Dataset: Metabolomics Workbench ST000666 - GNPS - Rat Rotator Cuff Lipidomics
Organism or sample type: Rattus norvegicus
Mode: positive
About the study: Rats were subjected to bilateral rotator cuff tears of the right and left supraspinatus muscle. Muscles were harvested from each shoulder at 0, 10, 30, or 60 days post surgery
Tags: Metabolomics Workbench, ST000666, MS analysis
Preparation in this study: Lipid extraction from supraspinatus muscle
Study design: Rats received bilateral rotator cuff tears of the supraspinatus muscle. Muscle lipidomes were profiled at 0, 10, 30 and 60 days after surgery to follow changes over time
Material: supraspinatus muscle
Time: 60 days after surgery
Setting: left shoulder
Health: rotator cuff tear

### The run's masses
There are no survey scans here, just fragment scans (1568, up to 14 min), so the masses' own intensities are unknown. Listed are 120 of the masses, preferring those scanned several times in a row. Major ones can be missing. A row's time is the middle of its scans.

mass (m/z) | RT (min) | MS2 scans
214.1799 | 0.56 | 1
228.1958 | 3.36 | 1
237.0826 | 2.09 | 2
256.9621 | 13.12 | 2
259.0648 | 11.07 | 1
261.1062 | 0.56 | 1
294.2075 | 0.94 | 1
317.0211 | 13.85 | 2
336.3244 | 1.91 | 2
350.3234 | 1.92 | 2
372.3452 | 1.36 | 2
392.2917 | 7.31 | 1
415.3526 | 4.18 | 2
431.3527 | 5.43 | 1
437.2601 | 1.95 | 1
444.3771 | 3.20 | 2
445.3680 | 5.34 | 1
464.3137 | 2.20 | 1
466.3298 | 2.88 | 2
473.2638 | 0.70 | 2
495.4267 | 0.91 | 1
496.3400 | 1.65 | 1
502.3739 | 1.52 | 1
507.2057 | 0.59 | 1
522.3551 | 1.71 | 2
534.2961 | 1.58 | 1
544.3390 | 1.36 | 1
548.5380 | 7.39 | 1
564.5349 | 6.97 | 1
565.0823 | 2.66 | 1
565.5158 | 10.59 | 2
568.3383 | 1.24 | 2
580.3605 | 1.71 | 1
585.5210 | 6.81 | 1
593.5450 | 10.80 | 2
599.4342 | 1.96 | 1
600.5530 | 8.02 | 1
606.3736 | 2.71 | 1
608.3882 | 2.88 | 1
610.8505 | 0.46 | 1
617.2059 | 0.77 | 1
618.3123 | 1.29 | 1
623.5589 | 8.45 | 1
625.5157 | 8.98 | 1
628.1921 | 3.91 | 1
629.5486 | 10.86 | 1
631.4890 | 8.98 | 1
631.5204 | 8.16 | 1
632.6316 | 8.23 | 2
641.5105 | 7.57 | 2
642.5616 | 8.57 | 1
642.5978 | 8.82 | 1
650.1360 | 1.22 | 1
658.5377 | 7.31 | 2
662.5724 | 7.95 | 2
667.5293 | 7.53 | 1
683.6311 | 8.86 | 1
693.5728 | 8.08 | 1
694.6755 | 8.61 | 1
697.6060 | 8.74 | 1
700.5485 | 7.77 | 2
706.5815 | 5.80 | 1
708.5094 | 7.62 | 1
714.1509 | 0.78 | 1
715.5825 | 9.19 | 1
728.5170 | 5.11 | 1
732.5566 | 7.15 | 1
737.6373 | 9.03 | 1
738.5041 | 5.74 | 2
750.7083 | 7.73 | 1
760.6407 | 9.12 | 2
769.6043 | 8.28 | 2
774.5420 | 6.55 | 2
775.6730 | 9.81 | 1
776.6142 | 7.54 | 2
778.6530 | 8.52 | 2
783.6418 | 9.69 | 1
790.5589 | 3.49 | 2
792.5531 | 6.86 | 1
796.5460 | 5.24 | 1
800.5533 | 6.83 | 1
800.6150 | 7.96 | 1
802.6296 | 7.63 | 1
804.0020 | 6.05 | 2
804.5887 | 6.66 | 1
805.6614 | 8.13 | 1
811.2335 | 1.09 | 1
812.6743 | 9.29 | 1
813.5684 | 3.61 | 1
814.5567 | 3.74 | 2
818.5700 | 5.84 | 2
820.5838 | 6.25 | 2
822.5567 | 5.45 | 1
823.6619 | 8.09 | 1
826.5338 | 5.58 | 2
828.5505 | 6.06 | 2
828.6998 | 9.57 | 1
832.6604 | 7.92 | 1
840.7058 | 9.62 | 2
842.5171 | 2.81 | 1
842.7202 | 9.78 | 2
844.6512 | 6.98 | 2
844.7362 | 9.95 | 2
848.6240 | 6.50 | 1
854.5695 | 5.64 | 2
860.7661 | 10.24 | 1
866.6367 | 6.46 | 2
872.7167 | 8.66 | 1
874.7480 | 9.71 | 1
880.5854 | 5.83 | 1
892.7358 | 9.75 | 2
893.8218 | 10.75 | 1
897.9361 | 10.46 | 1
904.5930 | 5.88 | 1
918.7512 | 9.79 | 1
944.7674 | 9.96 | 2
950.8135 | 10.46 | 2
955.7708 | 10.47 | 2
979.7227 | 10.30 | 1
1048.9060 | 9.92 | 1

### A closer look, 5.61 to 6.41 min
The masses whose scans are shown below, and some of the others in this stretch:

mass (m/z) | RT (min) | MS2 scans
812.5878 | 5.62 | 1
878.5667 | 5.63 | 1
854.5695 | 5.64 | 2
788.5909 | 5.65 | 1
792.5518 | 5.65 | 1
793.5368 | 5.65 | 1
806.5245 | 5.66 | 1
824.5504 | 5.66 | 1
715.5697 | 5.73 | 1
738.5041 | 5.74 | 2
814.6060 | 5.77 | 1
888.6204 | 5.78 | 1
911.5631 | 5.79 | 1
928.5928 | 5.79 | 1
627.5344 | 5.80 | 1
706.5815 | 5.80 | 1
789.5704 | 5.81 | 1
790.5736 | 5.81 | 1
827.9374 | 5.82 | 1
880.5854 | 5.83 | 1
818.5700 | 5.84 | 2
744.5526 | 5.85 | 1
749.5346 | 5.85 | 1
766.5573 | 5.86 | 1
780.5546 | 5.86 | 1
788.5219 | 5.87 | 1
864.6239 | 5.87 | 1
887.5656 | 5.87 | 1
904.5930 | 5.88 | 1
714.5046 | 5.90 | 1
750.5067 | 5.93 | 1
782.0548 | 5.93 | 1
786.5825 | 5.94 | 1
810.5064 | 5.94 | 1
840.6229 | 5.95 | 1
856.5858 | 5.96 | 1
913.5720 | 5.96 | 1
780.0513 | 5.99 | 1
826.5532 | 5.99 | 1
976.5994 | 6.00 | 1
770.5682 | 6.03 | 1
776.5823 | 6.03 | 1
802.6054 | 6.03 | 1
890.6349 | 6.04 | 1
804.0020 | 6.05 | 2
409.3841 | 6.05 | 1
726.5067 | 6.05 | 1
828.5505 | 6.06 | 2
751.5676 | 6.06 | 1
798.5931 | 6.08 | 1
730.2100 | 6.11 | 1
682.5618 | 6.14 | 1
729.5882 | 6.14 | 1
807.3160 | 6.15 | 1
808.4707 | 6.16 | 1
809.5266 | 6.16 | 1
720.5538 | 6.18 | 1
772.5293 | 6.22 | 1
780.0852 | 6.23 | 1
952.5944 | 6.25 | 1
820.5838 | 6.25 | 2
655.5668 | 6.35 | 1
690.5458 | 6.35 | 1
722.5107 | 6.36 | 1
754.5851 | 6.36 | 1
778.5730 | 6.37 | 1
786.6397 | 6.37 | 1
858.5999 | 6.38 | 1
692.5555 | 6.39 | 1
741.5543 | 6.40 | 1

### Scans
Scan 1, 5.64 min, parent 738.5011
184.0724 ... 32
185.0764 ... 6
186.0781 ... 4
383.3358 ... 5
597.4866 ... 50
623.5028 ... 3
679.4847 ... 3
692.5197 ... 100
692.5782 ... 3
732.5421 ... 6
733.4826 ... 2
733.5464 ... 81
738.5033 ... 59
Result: Tentative composition C41H73NO8P+.

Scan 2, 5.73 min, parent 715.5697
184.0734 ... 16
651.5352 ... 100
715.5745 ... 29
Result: Tentatively the lipid SM 35:2;O2 (C40H79N2O6P, [M+H]+). This scan alone may not settle the call.
Peaks: 184.0734 C5H15NO4P+; 715.5745 C40H80N2O6P+ (precursor)

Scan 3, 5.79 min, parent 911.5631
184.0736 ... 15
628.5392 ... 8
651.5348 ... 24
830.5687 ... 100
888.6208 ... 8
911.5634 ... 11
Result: Tentative composition C49H84O13P+. This scan alone may not settle the call.

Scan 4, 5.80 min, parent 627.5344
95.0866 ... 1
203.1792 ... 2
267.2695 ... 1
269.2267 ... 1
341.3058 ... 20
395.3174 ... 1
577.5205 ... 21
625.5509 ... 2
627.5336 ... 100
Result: Likely formula C41H72O5 ([M+H-H2O]+, ion C41H71O4+).
Peaks: 203.1792 C15H23+; 267.2695 C18H35O+; 269.2267 C20H29+; 341.3058 C21H41O3+; 395.3174 C24H43O4+; 577.5205 C37H69O4+ (loss of C4H2); 627.5336 C41H71O4+ (precursor)

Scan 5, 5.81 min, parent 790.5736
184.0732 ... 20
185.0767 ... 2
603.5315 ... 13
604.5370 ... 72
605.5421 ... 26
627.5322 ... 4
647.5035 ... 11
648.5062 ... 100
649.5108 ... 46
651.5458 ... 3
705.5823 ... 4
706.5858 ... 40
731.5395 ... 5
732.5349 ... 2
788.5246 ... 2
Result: Tentatively the lipid PC O-38:7 (C46H81NO7P, [M]+).
Peaks: 184.0732 C5H15NO4P+; 731.5395 C44H76O6P+ (loss of C2H5NO)

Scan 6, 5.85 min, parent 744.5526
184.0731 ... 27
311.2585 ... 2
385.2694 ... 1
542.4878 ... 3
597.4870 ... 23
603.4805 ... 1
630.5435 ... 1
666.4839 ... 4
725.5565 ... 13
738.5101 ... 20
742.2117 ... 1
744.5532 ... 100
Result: Tentative composition C41H79NO8P+. Likely class: Glycerophospholipids.
Peaks: 184.0731 C5H15NO4P+; 311.2585 C19H35O3+; 542.4878 C40H62+•; 666.4839 C38H69NO6P+; 744.5532 C41H79NO8P+ (precursor)

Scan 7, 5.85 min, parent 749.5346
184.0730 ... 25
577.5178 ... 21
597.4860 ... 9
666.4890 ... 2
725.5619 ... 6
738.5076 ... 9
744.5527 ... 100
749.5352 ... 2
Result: Tentative composition C40H78O10P+. Much of the strong signal is not assigned to this ion.

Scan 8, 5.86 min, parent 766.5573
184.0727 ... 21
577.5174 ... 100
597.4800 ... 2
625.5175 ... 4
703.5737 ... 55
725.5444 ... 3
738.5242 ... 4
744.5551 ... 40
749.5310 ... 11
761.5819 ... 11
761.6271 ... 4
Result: Tentative composition C40H81NO10P+. Likely class: Glycerophospholipids.
Peaks: 184.0727 C5H15NO4P+; 577.5174 C37H69O4+; 749.5310 C40H78O10P+ (loss of NH3)

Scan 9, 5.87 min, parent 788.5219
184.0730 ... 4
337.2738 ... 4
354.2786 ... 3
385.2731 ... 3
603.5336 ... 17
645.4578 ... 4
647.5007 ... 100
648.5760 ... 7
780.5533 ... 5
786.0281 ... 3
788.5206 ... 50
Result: Fragments are those of a phosphatidylethanolamine. Mass fits PE 40:8, C45H74NO8P, as [M+H]+.
Peaks: 603.5336 C39H71O4+ (loss of C6H4NO4P); 788.5206 C45H75NO8P+ (precursor)

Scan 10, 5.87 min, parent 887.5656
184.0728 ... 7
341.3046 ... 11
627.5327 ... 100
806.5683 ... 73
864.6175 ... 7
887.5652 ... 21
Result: Likely formula C47H83O13P ([M+H]+, ion C47H84O13P+). Likely class: Glycerophospholipids. This scan alone may not settle the call.
Peaks: 341.3046 C21H41O3+; 627.5327 C41H71O4+; 887.5652 C47H84O13P+ (precursor)

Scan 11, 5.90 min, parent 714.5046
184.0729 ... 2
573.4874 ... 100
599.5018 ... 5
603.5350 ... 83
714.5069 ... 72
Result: [M+H]+ of PE 34:3, C39H72NO8P (rule-based lipid annotation).
Peaks: 573.4874 C37H65O4+ (loss of C2H8NO4P); 714.5069 C39H73NO8P+ (precursor)

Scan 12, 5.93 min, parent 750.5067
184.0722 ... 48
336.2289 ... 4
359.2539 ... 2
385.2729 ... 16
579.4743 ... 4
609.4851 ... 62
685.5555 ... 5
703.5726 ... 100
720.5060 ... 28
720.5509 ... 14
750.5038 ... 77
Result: Tentative composition C42H73NO8P+.

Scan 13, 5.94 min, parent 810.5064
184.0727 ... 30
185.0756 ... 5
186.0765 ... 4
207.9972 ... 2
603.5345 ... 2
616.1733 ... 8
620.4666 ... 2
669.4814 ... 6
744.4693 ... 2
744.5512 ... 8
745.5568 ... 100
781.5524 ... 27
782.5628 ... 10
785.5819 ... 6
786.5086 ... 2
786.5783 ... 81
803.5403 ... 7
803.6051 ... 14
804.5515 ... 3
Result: Elutes with scan 9, and together they fit one molecule, C45H74NO8P, as [M+H]+ there and [M+Na]+ here. So this ion is probably C45H74NNaO8P+.

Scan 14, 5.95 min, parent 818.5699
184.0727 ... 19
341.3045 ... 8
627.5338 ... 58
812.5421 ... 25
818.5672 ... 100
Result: Likely formula C47H80NO8P ([M+H]+, ion C47H81NO8P+). This scan alone may not settle the call.
Peaks: 184.0727 C5H15NO4P+; 341.3045 C21H41O3+; 627.5338 C41H71O4+ (loss of C6H10NO4P); 818.5672 C47H81NO8P+ (precursor)

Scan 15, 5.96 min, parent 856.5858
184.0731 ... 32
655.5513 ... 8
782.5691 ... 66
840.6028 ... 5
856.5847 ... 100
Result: Tentative composition C50H83NO8P+. This scan alone may not settle the call.

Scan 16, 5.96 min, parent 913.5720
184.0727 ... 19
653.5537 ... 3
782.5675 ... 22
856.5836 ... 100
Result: Tentatively the lipid PI 40:5 (C49H85O13P, [M+H]+). This scan alone may not settle the call.
Peaks: 856.5836 C47H85O11P+•

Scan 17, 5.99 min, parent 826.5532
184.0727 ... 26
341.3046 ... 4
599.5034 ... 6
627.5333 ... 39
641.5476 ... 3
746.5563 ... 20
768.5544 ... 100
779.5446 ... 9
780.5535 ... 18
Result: Likely formula C45H80NO10P ([M+H]+, ion C45H81NO10P+).
Peaks: 184.0727 C5H15NO4P+; 599.5034 C39H67O4+; 627.5333 C41H71O4+ (loss of C4H10NO6P); 768.5544 C43H79NO8P+ (loss of C2H2O2); 780.5535 C44H79NO8P+ (loss of CH2O2)

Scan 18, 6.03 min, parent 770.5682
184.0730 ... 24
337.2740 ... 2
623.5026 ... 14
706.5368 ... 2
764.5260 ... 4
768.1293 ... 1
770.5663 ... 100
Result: Tentative composition C43H81NO8P+. Likely class: Glycerophospholipids.
Peaks: 184.0730 C5H15NO4P+; 337.2740 C21H37O3+; 706.5368 C38H77NO8P+ (loss of C5H4); 770.5663 C43H81NO8P+ (precursor)

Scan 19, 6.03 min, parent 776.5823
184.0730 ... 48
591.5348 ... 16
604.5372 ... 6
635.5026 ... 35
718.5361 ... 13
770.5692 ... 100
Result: Tentative composition C42H83NO9P+.
Peaks: 184.0730 C5H15NO4P+; 591.5348 C38H71O4+ (loss of C4H12NO5P); 635.5026 C35H72O7P+ (loss of C7H11NO2); 718.5361 C39H77NO8P+ (loss of C3H6O)

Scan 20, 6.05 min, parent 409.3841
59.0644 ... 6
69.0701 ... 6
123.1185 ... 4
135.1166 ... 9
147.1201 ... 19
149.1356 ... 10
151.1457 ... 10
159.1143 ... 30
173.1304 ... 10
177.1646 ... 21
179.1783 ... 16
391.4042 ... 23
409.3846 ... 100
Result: Tentative composition C30H49+. This scan alone may not settle the call.

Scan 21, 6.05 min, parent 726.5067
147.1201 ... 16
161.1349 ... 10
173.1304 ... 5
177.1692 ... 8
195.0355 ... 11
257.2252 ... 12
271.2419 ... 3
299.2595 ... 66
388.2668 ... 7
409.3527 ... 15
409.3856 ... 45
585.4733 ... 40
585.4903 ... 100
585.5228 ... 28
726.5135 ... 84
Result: phosphatidylethanolamine; PE 35:4; C40H72NO8P; [M+H]+.
Peaks: 299.2595 C18H35O3+; 409.3856 C30H49+; 585.4903 C38H65O4+ (loss of C2H8NO4P); 585.5228 C39H69O3+ (loss of CH4NO5P); 726.5135 C40H73NO8P+ (precursor)

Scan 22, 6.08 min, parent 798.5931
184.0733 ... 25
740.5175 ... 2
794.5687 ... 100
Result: Tentative composition C45H85NO8P+. This scan alone may not settle the call. Much of the strong signal is not assigned to this ion.

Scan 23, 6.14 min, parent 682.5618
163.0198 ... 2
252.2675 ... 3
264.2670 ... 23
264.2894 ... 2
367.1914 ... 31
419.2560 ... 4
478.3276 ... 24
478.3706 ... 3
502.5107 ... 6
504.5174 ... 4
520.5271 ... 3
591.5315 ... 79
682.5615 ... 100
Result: Ion formula C40H76NO7+; adduct and structure open. This scan alone may not settle the call.

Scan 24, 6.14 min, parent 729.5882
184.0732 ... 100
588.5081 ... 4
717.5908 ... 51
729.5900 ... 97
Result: sphingomyelin; SM 36:2;O2; C41H81N2O6P; [M+H]+.
Peaks: 184.0732 C5H15NO4P+; 729.5900 C41H82N2O6P+ (precursor)

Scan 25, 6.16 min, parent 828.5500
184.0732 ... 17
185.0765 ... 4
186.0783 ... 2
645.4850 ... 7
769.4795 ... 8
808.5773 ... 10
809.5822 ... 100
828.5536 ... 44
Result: Tentative composition C46H80NNaO8P+. This scan alone may not settle the call. Much of the strong signal is not assigned to this ion.

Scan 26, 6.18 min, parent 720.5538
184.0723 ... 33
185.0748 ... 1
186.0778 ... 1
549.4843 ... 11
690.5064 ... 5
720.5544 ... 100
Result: PC 31:0, C39H78NO8P, [M+H]+; phosphatidylcholine by its class-specific fragments.
Peaks: 690.5064 C37H73NO8P+ (loss of C2H6); 720.5544 C39H79NO8P+ (precursor)

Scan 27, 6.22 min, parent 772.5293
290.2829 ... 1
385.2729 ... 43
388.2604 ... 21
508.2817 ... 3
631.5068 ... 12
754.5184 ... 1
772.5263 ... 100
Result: Probably PE O-40:9, C45H74NO7P, as [M+H]+.
Peaks: 388.2604 C20H39NO4P+; 508.2817 C27H43NO6P+; 772.5263 C45H75NO7P+ (precursor)

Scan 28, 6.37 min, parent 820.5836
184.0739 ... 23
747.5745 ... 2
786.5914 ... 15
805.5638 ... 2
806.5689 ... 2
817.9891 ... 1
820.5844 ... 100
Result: Tentative composition C47H83NO8P+. Likely class: Glycerophospholipids.
Peaks: 184.0739 C5H15NO4P+; 806.5689 C46H81NO8P+ (loss of CH2); 820.5844 C47H83NO8P+ (precursor)

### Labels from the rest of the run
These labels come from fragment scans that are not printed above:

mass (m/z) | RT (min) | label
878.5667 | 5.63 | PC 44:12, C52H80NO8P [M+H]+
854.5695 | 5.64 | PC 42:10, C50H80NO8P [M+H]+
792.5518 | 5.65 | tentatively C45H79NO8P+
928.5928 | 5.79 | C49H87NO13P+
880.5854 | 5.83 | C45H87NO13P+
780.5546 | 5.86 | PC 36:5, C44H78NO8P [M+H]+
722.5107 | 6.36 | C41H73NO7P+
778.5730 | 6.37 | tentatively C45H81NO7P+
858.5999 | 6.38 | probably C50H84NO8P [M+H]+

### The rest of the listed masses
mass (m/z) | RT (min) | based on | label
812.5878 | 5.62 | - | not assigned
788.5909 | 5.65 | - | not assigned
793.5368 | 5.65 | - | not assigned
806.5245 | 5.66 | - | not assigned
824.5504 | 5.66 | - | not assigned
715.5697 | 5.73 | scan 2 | tentatively SM 35:2;O2, C40H79N2O6P [M+H]+
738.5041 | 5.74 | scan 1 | tentatively C41H73NO8P+
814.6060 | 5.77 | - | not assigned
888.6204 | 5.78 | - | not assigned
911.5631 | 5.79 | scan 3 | tentatively C49H84O13P+
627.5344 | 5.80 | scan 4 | probably C41H72O5 [M+H-H2O]+
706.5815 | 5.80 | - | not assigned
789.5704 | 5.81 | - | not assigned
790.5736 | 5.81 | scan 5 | tentatively PC O-38:7, C46H81NO7P [M]+
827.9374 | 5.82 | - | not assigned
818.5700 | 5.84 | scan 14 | probably C47H80NO8P [M+H]+
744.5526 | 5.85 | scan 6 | tentatively C41H79NO8P+
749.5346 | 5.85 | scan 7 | tentatively C40H78O10P+ (the spectrum may be mixed)
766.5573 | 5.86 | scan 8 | tentatively C40H81NO10P+
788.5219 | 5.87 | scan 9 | PE 40:8, C45H74NO8P [M+H]+
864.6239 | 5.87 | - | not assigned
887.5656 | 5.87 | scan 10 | probably C47H83O13P [M+H]+
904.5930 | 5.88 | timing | probably [M+NH4]+ of the molecule that gives 887.5656 (C47H83O13P)
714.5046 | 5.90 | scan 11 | PE 34:3, C39H72NO8P [M+H]+
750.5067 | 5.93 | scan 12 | tentatively C42H73NO8P+
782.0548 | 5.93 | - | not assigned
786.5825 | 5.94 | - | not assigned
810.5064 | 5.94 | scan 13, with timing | probably [M+Na]+ of the molecule that gives 788.5219 (PE 40:8)
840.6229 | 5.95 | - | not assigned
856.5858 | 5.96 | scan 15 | tentatively C50H83NO8P+
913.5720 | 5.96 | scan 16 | tentatively PI 40:5, C49H85O13P [M+H]+
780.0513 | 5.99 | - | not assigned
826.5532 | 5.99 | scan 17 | probably C45H80NO10P [M+H]+
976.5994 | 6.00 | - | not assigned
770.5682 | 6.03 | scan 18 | tentatively C43H81NO8P+
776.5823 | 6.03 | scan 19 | tentatively C42H83NO9P+
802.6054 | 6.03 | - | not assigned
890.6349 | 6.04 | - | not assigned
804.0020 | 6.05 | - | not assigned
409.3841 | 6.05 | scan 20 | tentatively C30H49+
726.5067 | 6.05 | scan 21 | PE 35:4, C40H72NO8P [M+H]+
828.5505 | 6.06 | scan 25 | tentatively C46H80NNaO8P+ (the spectrum may be mixed)
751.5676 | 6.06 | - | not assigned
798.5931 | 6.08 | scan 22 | tentatively C45H85NO8P+ (the spectrum may be mixed)
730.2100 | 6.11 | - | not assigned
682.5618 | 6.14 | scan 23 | probably C40H76NO7+
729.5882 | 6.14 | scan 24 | SM 36:2;O2, C41H81N2O6P [M+H]+
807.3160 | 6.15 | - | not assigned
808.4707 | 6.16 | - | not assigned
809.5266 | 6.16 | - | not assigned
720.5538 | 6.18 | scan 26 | PC 31:0, C39H78NO8P [M+H]+
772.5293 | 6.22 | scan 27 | likely PE O-40:9, C45H74NO7P [M+H]+
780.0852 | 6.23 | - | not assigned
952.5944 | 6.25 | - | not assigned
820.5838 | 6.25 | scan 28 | tentatively C47H83NO8P+
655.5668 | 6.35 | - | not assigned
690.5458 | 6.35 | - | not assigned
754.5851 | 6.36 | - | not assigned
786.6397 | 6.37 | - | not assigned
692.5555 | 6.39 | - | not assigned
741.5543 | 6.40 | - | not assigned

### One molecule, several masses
- At 5.87 min, 2 masses probably come from one molecule, PE 40:8 (C45H74NO8P): 788.5219 [M+H]+ and 810.5064 [M+Na]+.
- At 5.87 min, 2 masses probably come from one molecule, C47H83O13P: 887.5656 [M+H]+ and 904.5930 [M+NH4]+.